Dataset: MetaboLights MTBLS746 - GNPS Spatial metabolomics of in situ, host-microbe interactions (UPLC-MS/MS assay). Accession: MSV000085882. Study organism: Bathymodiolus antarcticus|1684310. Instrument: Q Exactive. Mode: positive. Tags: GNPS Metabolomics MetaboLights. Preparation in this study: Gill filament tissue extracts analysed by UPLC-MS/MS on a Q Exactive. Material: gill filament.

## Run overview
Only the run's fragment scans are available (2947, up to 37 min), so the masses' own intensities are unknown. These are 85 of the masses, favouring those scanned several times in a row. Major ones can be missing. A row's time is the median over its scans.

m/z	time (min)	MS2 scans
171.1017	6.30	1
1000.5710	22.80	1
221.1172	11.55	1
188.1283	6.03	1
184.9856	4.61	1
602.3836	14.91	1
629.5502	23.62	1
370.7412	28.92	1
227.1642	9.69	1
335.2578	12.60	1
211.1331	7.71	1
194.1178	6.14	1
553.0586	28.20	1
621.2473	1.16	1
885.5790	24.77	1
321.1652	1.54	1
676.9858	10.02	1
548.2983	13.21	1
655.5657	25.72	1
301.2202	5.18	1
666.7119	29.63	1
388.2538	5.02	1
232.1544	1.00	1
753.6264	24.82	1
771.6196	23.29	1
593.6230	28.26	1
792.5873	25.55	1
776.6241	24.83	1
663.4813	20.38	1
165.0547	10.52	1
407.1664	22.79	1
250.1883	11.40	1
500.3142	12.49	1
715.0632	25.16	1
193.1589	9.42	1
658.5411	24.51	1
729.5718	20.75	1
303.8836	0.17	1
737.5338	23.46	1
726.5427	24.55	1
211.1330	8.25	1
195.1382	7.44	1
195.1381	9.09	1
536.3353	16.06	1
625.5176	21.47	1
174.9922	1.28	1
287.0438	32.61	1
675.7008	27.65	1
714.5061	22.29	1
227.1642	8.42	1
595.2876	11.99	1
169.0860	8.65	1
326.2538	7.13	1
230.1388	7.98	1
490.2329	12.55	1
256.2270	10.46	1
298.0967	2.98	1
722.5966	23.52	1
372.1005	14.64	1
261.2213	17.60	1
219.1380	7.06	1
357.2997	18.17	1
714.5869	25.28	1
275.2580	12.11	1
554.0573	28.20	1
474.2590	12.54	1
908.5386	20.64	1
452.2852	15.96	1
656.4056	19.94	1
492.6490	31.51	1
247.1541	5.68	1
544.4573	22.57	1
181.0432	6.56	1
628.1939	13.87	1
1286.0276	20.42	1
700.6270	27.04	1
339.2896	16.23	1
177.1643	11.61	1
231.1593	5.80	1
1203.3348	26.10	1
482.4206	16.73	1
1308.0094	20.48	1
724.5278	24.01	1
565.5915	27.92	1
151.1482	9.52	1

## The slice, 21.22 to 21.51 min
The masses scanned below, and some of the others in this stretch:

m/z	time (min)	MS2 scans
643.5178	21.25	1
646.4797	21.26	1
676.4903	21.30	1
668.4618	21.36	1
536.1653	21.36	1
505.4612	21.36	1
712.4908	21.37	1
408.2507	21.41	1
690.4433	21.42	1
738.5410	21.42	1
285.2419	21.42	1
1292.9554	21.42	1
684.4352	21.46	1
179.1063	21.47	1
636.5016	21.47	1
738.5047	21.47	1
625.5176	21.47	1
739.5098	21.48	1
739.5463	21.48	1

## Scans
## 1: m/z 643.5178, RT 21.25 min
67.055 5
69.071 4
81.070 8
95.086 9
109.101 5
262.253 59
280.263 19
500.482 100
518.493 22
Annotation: C36H72N2O5P+; most likely C36H71N2O5P as [M+H]+. No structure assigned.

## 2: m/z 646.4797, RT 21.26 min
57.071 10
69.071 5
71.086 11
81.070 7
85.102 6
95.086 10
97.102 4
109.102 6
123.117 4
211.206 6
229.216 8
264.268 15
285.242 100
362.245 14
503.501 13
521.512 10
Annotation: Tentatively the lipid PE O-30:2 (C35H68NO7P, [M+H]+). Confidence 0.72.
Peak formulas, by exact mass: m/z 362.245 C18H37NO4P+; m/z 285.242 C17H33O3+; m/z 264.268 C18H34N+; m/z 229.216 C14H29O2+; m/z 211.206 C14H27O+; m/z 123.117 C9H15+; m/z 109.102 C8H13+; m/z 97.102 C7H13+; m/z 95.086 C7H11+; m/z 85.102 C6H13+; m/z 81.070 C6H9+; m/z 71.086 C5H11+; m/z 69.071 C5H9+; m/z 57.071 C4H9+

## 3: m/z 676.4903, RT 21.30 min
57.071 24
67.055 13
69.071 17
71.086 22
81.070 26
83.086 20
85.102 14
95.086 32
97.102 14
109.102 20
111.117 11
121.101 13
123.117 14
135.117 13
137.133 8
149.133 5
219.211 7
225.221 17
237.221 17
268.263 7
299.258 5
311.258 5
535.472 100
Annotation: phosphatidylethanolamine; PE 31:1; C36H70NO8P; [M+H]+. Sum composition; the individual chains are not resolved.
Peak formulas, by exact mass: m/z 535.472 C34H63O4+; m/z 299.258 C18H35O3+; m/z 237.221 C16H29O+; m/z 225.221 C15H29O+; m/z 219.211 C16H27+; m/z 149.133 C11H17+; m/z 137.133 C10H17+; m/z 135.117 C10H15+; m/z 123.117 C9H15+; m/z 121.101 C9H13+; m/z 111.117 C8H15+; m/z 109.102 C8H13+; m/z 97.102 C7H13+; m/z 95.086 C7H11+; m/z 85.102 C6H13+; m/z 83.086 C6H11+; m/z 81.070 C6H9+; m/z 71.086 C5H11+; m/z 69.071 C5H9+; m/z 67.055 C5H7+; m/z 57.071 C4H9+

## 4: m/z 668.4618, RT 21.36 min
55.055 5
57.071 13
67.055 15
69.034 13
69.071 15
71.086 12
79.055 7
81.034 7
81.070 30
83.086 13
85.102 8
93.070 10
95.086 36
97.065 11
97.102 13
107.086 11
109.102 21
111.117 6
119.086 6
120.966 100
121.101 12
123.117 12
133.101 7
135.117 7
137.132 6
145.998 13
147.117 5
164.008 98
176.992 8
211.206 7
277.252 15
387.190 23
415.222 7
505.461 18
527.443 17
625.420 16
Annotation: Composition C35H68NNaO7P+; not identified further. Confidence 0.96. Likely class: Glycerophospholipids.
Peak formulas, by exact mass: m/z 527.443 C33H60NaO3+; m/z 415.222 C19H37NaO6P+; m/z 277.252 C19H33O+; m/z 211.206 C14H27O+; m/z 176.992 C3H7NaO5P+; m/z 164.008 C2H8NNaO4P+; m/z 147.117 C11H15+; m/z 145.998 C2H6NNaO3P+; m/z 137.132 C10H17+; m/z 135.117 C10H15+; m/z 133.101 C10H13+; m/z 123.117 C9H15+; m/z 121.101 C9H13+; m/z 119.086 C9H11+; m/z 111.117 C8H15+; m/z 109.102 C8H13+; m/z 107.086 C8H11+; m/z 97.102 C7H13+; m/z 97.065 C6H9O+; m/z 95.086 C7H11+; m/z 93.070 C7H9+; m/z 85.102 C6H13+; m/z 83.086 C6H11+; m/z 81.070 C6H9+; m/z 81.034 C5H5O+; m/z 79.055 C6H7+; m/z 71.086 C5H11+; m/z 69.071 C5H9+; m/z 69.034 C4H5O+; m/z 67.055 C5H7+; m/z 57.071 C4H9+; m/z 55.055 C4H7+

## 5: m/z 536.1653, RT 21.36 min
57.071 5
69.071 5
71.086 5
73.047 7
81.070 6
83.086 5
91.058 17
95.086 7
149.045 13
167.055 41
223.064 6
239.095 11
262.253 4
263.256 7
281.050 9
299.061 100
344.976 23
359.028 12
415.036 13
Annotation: Reads as siloxane background ion. Confidence 0.95.

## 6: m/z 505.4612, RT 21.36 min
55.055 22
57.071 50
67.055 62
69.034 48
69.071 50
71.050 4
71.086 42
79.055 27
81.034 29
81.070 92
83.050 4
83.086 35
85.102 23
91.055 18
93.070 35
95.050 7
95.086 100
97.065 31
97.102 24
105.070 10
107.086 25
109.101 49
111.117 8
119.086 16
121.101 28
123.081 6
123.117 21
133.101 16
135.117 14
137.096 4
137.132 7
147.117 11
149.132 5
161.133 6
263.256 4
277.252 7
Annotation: Composition C33H61O3+; not identified further. Confidence 0.96.
Peak formulas, by exact mass: m/z 161.133 C12H17+; m/z 149.132 C11H17+; m/z 147.117 C11H15+; m/z 137.132 C10H17+; m/z 137.096 C9H13O+; m/z 135.117 C10H15+; m/z 133.101 C10H13+; m/z 123.117 C9H15+; m/z 123.081 C8H11O+; m/z 121.101 C9H13+; m/z 119.086 C9H11+; m/z 111.117 C8H15+; m/z 109.101 C8H13+; m/z 107.086 C8H11+; m/z 105.070 C8H9+; m/z 97.102 C7H13+; m/z 97.065 C6H9O+; m/z 95.086 C7H11+; m/z 95.050 C6H7O+; m/z 93.070 C7H9+; m/z 91.055 C7H7+; m/z 85.102 C6H13+; m/z 83.086 C6H11+; m/z 83.050 C5H7O+; m/z 81.070 C6H9+; m/z 81.034 C5H5O+; m/z 79.055 C6H7+; m/z 71.086 C5H11+; m/z 71.050 C4H7O+; m/z 69.071 C5H9+; m/z 69.034 C4H5O+; m/z 67.055 C5H7+; m/z 57.071 C4H9+; m/z 55.055 C4H7+

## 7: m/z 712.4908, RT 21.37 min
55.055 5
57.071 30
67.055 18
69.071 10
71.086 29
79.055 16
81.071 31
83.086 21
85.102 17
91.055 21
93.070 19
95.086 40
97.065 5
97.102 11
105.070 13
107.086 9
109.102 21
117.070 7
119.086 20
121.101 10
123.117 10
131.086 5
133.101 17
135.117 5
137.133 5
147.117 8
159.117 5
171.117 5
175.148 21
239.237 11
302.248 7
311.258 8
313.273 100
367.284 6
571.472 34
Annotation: Lipid: PE 34:4 (C39H70NO8P, [M+H]+).
Peak formulas, by exact mass: m/z 571.472 C37H63O4+; m/z 311.258 C19H35O3+; m/z 302.248 C20H32NO+; m/z 239.237 C16H31O+; m/z 175.148 C13H19+; m/z 171.117 C13H15+; m/z 159.117 C12H15+; m/z 147.117 C11H15+; m/z 137.133 C10H17+; m/z 135.117 C10H15+; m/z 133.101 C10H13+; m/z 131.086 C10H11+; m/z 123.117 C9H15+; m/z 121.101 C9H13+; m/z 119.086 C9H11+; m/z 117.070 C9H9+; m/z 109.102 C8H13+; m/z 107.086 C8H11+; m/z 105.070 C8H9+; m/z 97.102 C7H13+; m/z 97.065 C6H9O+; m/z 95.086 C7H11+; m/z 93.070 C7H9+; m/z 91.055 C7H7+; m/z 85.102 C6H13+; m/z 83.086 C6H11+; m/z 81.071 C6H9+; m/z 79.055 C6H7+; m/z 71.086 C5H11+; m/z 69.071 C5H9+; m/z 67.055 C5H7+; m/z 57.071 C4H9+; m/z 55.055 C4H7+

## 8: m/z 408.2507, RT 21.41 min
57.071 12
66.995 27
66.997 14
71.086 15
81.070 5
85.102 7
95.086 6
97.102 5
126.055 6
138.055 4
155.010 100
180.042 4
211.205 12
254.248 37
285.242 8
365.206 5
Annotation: By mass alone: 126.055 C6H8NO2+, 95.086 C7H11+, 85.102 C6H13+, 71.086 C5H11+, 57.071 C4H9+.

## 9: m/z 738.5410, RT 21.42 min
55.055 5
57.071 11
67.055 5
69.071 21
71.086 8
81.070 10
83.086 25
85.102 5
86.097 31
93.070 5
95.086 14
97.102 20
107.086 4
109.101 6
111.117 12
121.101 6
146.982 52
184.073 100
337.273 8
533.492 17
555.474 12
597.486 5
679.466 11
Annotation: Tentative composition C40H78NNaO7P+. Confidence 0.78. Likely class: Glycerophospholipids.
Peak formulas, by exact mass: m/z 337.273 C19H38NaO3+; m/z 146.982 C2H5NaO4P+; m/z 121.101 C9H13+; m/z 111.117 C8H15+; m/z 109.101 C8H13+; m/z 107.086 C8H11+; m/z 97.102 C7H13+; m/z 95.086 C7H11+; m/z 93.070 C7H9+; m/z 86.097 C5H12N+; m/z 85.102 C6H13+; m/z 83.086 C6H11+; m/z 81.070 C6H9+; m/z 71.086 C5H11+; m/z 69.071 C5H9+; m/z 67.055 C5H7+; m/z 57.071 C4H9+; m/z 55.055 C4H7+

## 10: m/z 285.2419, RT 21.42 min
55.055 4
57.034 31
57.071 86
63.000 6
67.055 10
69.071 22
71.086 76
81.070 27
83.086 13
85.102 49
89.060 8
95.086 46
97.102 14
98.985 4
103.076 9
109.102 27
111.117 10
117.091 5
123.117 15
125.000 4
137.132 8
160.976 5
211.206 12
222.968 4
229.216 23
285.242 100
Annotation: Composition C17H33O3+; not identified further. Confidence 1.00. Likely class: Glycerolipids.
Peak formulas, by exact mass: m/z 285.242 C17H33O3+ (precursor); m/z 229.216 C14H29O2+; m/z 211.206 C14H27O+; m/z 137.132 C10H17+; m/z 123.117 C9H15+; m/z 117.091 C6H13O2+; m/z 111.117 C8H15+; m/z 109.102 C8H13+; m/z 103.076 C5H11O2+; m/z 97.102 C7H13+; m/z 95.086 C7H11+; m/z 85.102 C6H13+; m/z 83.086 C6H11+; m/z 81.070 C6H9+; m/z 71.086 C5H11+; m/z 69.071 C5H9+; m/z 67.055 C5H7+; m/z 57.071 C4H9+; m/z 57.034 C3H5O+; m/z 55.055 C4H7+

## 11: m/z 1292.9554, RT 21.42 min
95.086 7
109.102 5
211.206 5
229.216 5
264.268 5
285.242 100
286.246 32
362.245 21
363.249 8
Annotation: By mass alone: 109.102 C8H13+, 95.086 C7H11+.

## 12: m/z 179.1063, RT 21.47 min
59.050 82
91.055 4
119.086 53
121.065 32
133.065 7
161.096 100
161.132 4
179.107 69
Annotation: C11H15O2+; most likely C11H14O2 as [M+H]+. No structure assigned. Confidence 0.96. Likely class: Organooxygen compounds.
Peak formulas, by exact mass: m/z 179.107 C11H15O2+ (precursor); m/z 161.096 C11H13O+; m/z 133.065 C9H9O+; m/z 121.065 C8H9O+; m/z 119.086 C9H11+; m/z 91.055 C7H7+; m/z 59.050 C3H7O+
Ranked candidates for C11H14O2 [M+H]+: 31% 1-[4-(2-hydroxypropan-2-yl)phenyl]ethanone, CC(=O)c1ccc(C(C)(C)O)cc1; 8% 1-[3-(2-hydroxypropan-2-yl)phenyl]ethanone, CC(=O)c1cccc(C(C)(C)O)c1; 61% something else

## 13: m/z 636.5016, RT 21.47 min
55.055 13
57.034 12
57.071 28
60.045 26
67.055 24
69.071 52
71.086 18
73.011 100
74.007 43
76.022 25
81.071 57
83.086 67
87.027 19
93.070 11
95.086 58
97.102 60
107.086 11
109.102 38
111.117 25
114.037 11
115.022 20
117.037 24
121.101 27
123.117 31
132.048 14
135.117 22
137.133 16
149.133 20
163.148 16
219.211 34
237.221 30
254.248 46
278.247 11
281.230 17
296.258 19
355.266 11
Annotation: By mass alone: 163.148 C12H19+, 149.133 C11H17+, 137.133 C10H17+, 135.117 C10H15+, 123.117 C9H15+, 121.101 C9H13+, 111.117 C8H15+, 109.102 C8H13+, 107.086 C8H11+, 97.102 C7H13+, 95.086 C7H11+, 93.070 C7H9+, 83.086 C6H11+, 81.071 C6H9+, 71.086 C5H11+, 69.071 C5H9+, 67.055 C5H7+, 60.045 C2H6NO+.

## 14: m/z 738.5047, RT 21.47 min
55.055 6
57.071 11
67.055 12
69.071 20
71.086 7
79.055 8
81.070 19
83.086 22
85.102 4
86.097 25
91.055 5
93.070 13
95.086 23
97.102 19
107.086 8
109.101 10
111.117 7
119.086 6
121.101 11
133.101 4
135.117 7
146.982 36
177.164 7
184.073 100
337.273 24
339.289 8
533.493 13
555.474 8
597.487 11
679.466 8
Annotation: Composition C41H73NO8P+; not identified further. Confidence 0.93. Likely class: Glycerophospholipids. A better scan would help confirm this.
Peak formulas, by exact mass: m/z 533.493 C35H65O3+; m/z 184.073 C5H15NO4P+; m/z 177.164 C13H21+; m/z 135.117 C10H15+; m/z 133.101 C10H13+; m/z 121.101 C9H13+; m/z 119.086 C9H11+; m/z 111.117 C8H15+; m/z 109.101 C8H13+; m/z 107.086 C8H11+; m/z 97.102 C7H13+; m/z 95.086 C7H11+; m/z 93.070 C7H9+; m/z 91.055 C7H7+; m/z 86.097 C5H12N+; m/z 85.102 C6H13+; m/z 83.086 C6H11+; m/z 81.070 C6H9+; m/z 79.055 C6H7+; m/z 71.086 C5H11+; m/z 69.071 C5H9+; m/z 67.055 C5H7+; m/z 57.071 C4H9+; m/z 55.055 C4H7+

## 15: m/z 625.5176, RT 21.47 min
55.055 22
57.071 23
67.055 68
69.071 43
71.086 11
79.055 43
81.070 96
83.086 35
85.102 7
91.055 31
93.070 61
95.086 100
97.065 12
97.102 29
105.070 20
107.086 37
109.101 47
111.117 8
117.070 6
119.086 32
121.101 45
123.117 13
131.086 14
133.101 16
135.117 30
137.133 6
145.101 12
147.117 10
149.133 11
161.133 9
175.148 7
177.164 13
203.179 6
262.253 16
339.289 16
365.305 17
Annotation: C41H69O4+; most likely C41H70O5 as [M+H-H2O]+. No structure assigned. Confidence 0.90. Likely class: Glycerolipids.
Peak formulas, by exact mass: m/z 365.305 C23H41O3+; m/z 203.179 C15H23+; m/z 177.164 C13H21+; m/z 175.148 C13H19+; m/z 161.133 C12H17+; m/z 149.133 C11H17+; m/z 147.117 C11H15+; m/z 145.101 C11H13+; m/z 137.133 C10H17+; m/z 135.117 C10H15+; m/z 133.101 C10H13+; m/z 131.086 C10H11+; m/z 123.117 C9H15+; m/z 121.101 C9H13+; m/z 119.086 C9H11+; m/z 117.070 C9H9+; m/z 111.117 C8H15+; m/z 109.101 C8H13+; m/z 107.086 C8H11+; m/z 105.070 C8H9+; m/z 97.102 C7H13+; m/z 97.065 C6H9O+; m/z 95.086 C7H11+; m/z 93.070 C7H9+; m/z 91.055 C7H7+; m/z 85.102 C6H13+; m/z 83.086 C6H11+; m/z 81.070 C6H9+; m/z 79.055 C6H7+; m/z 71.086 C5H11+; m/z 69.071 C5H9+; m/z 67.055 C5H7+; m/z 57.071 C4H9+; m/z 55.055 C4H7+

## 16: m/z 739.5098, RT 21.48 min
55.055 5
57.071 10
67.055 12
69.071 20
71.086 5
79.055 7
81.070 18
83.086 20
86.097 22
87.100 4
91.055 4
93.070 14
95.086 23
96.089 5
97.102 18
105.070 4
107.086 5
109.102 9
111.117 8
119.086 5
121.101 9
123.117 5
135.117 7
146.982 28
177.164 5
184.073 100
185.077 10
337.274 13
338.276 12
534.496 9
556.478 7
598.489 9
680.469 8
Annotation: Tentative composition C41H73NO8P+. What was isolated is the M+1 isotope of that ion. Confidence 0.84.

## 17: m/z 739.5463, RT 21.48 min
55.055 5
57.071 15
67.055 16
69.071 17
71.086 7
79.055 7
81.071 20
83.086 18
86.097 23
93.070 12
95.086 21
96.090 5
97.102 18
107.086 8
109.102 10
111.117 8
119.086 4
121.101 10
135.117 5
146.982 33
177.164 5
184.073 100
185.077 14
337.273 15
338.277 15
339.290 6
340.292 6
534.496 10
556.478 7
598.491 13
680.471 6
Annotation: By mass alone: 121.101 C9H13+, 111.117 C8H15+, 109.102 C8H13+, 107.086 C8H11+, 97.102 C7H13+, 95.086 C7H11+, 93.070 C7H9+, 86.097 C5H12N+, 83.086 C6H11+, 81.071 C6H9+, 79.055 C6H7+, 71.086 C5H11+, 69.071 C5H9+, 67.055 C5H7+, 57.071 C4H9+.

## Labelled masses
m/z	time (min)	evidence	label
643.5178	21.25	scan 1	probably C36H71N2O5P [M+H]+
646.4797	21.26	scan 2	tentatively PE O-30:2, C35H68NO7P [M+H]+
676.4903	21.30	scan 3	PE 31:1, C36H70NO8P [M+H]+
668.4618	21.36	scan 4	C35H68NNaO7P+
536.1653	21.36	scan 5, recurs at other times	probably a siloxane background ion (perhaps background, or a peak's tail)
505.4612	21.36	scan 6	C33H61O3+
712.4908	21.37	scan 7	PE 34:4, C39H70NO8P [M+H]+
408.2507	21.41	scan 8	unlabelled
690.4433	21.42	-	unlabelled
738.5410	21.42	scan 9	tentatively C40H78NNaO7P+
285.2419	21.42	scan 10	C17H33O3+
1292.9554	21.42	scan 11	unlabelled
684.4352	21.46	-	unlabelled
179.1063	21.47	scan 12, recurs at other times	probably C11H14O2 [M+H]+ (perhaps background, or a peak's tail)
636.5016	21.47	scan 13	unlabelled
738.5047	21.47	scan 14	probably C41H73NO8P+
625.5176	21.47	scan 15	probably C41H70O5 [M+H-H2O]+
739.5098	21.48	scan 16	perhaps an isotope peak of C41H73NO8P+
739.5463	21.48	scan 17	unlabelled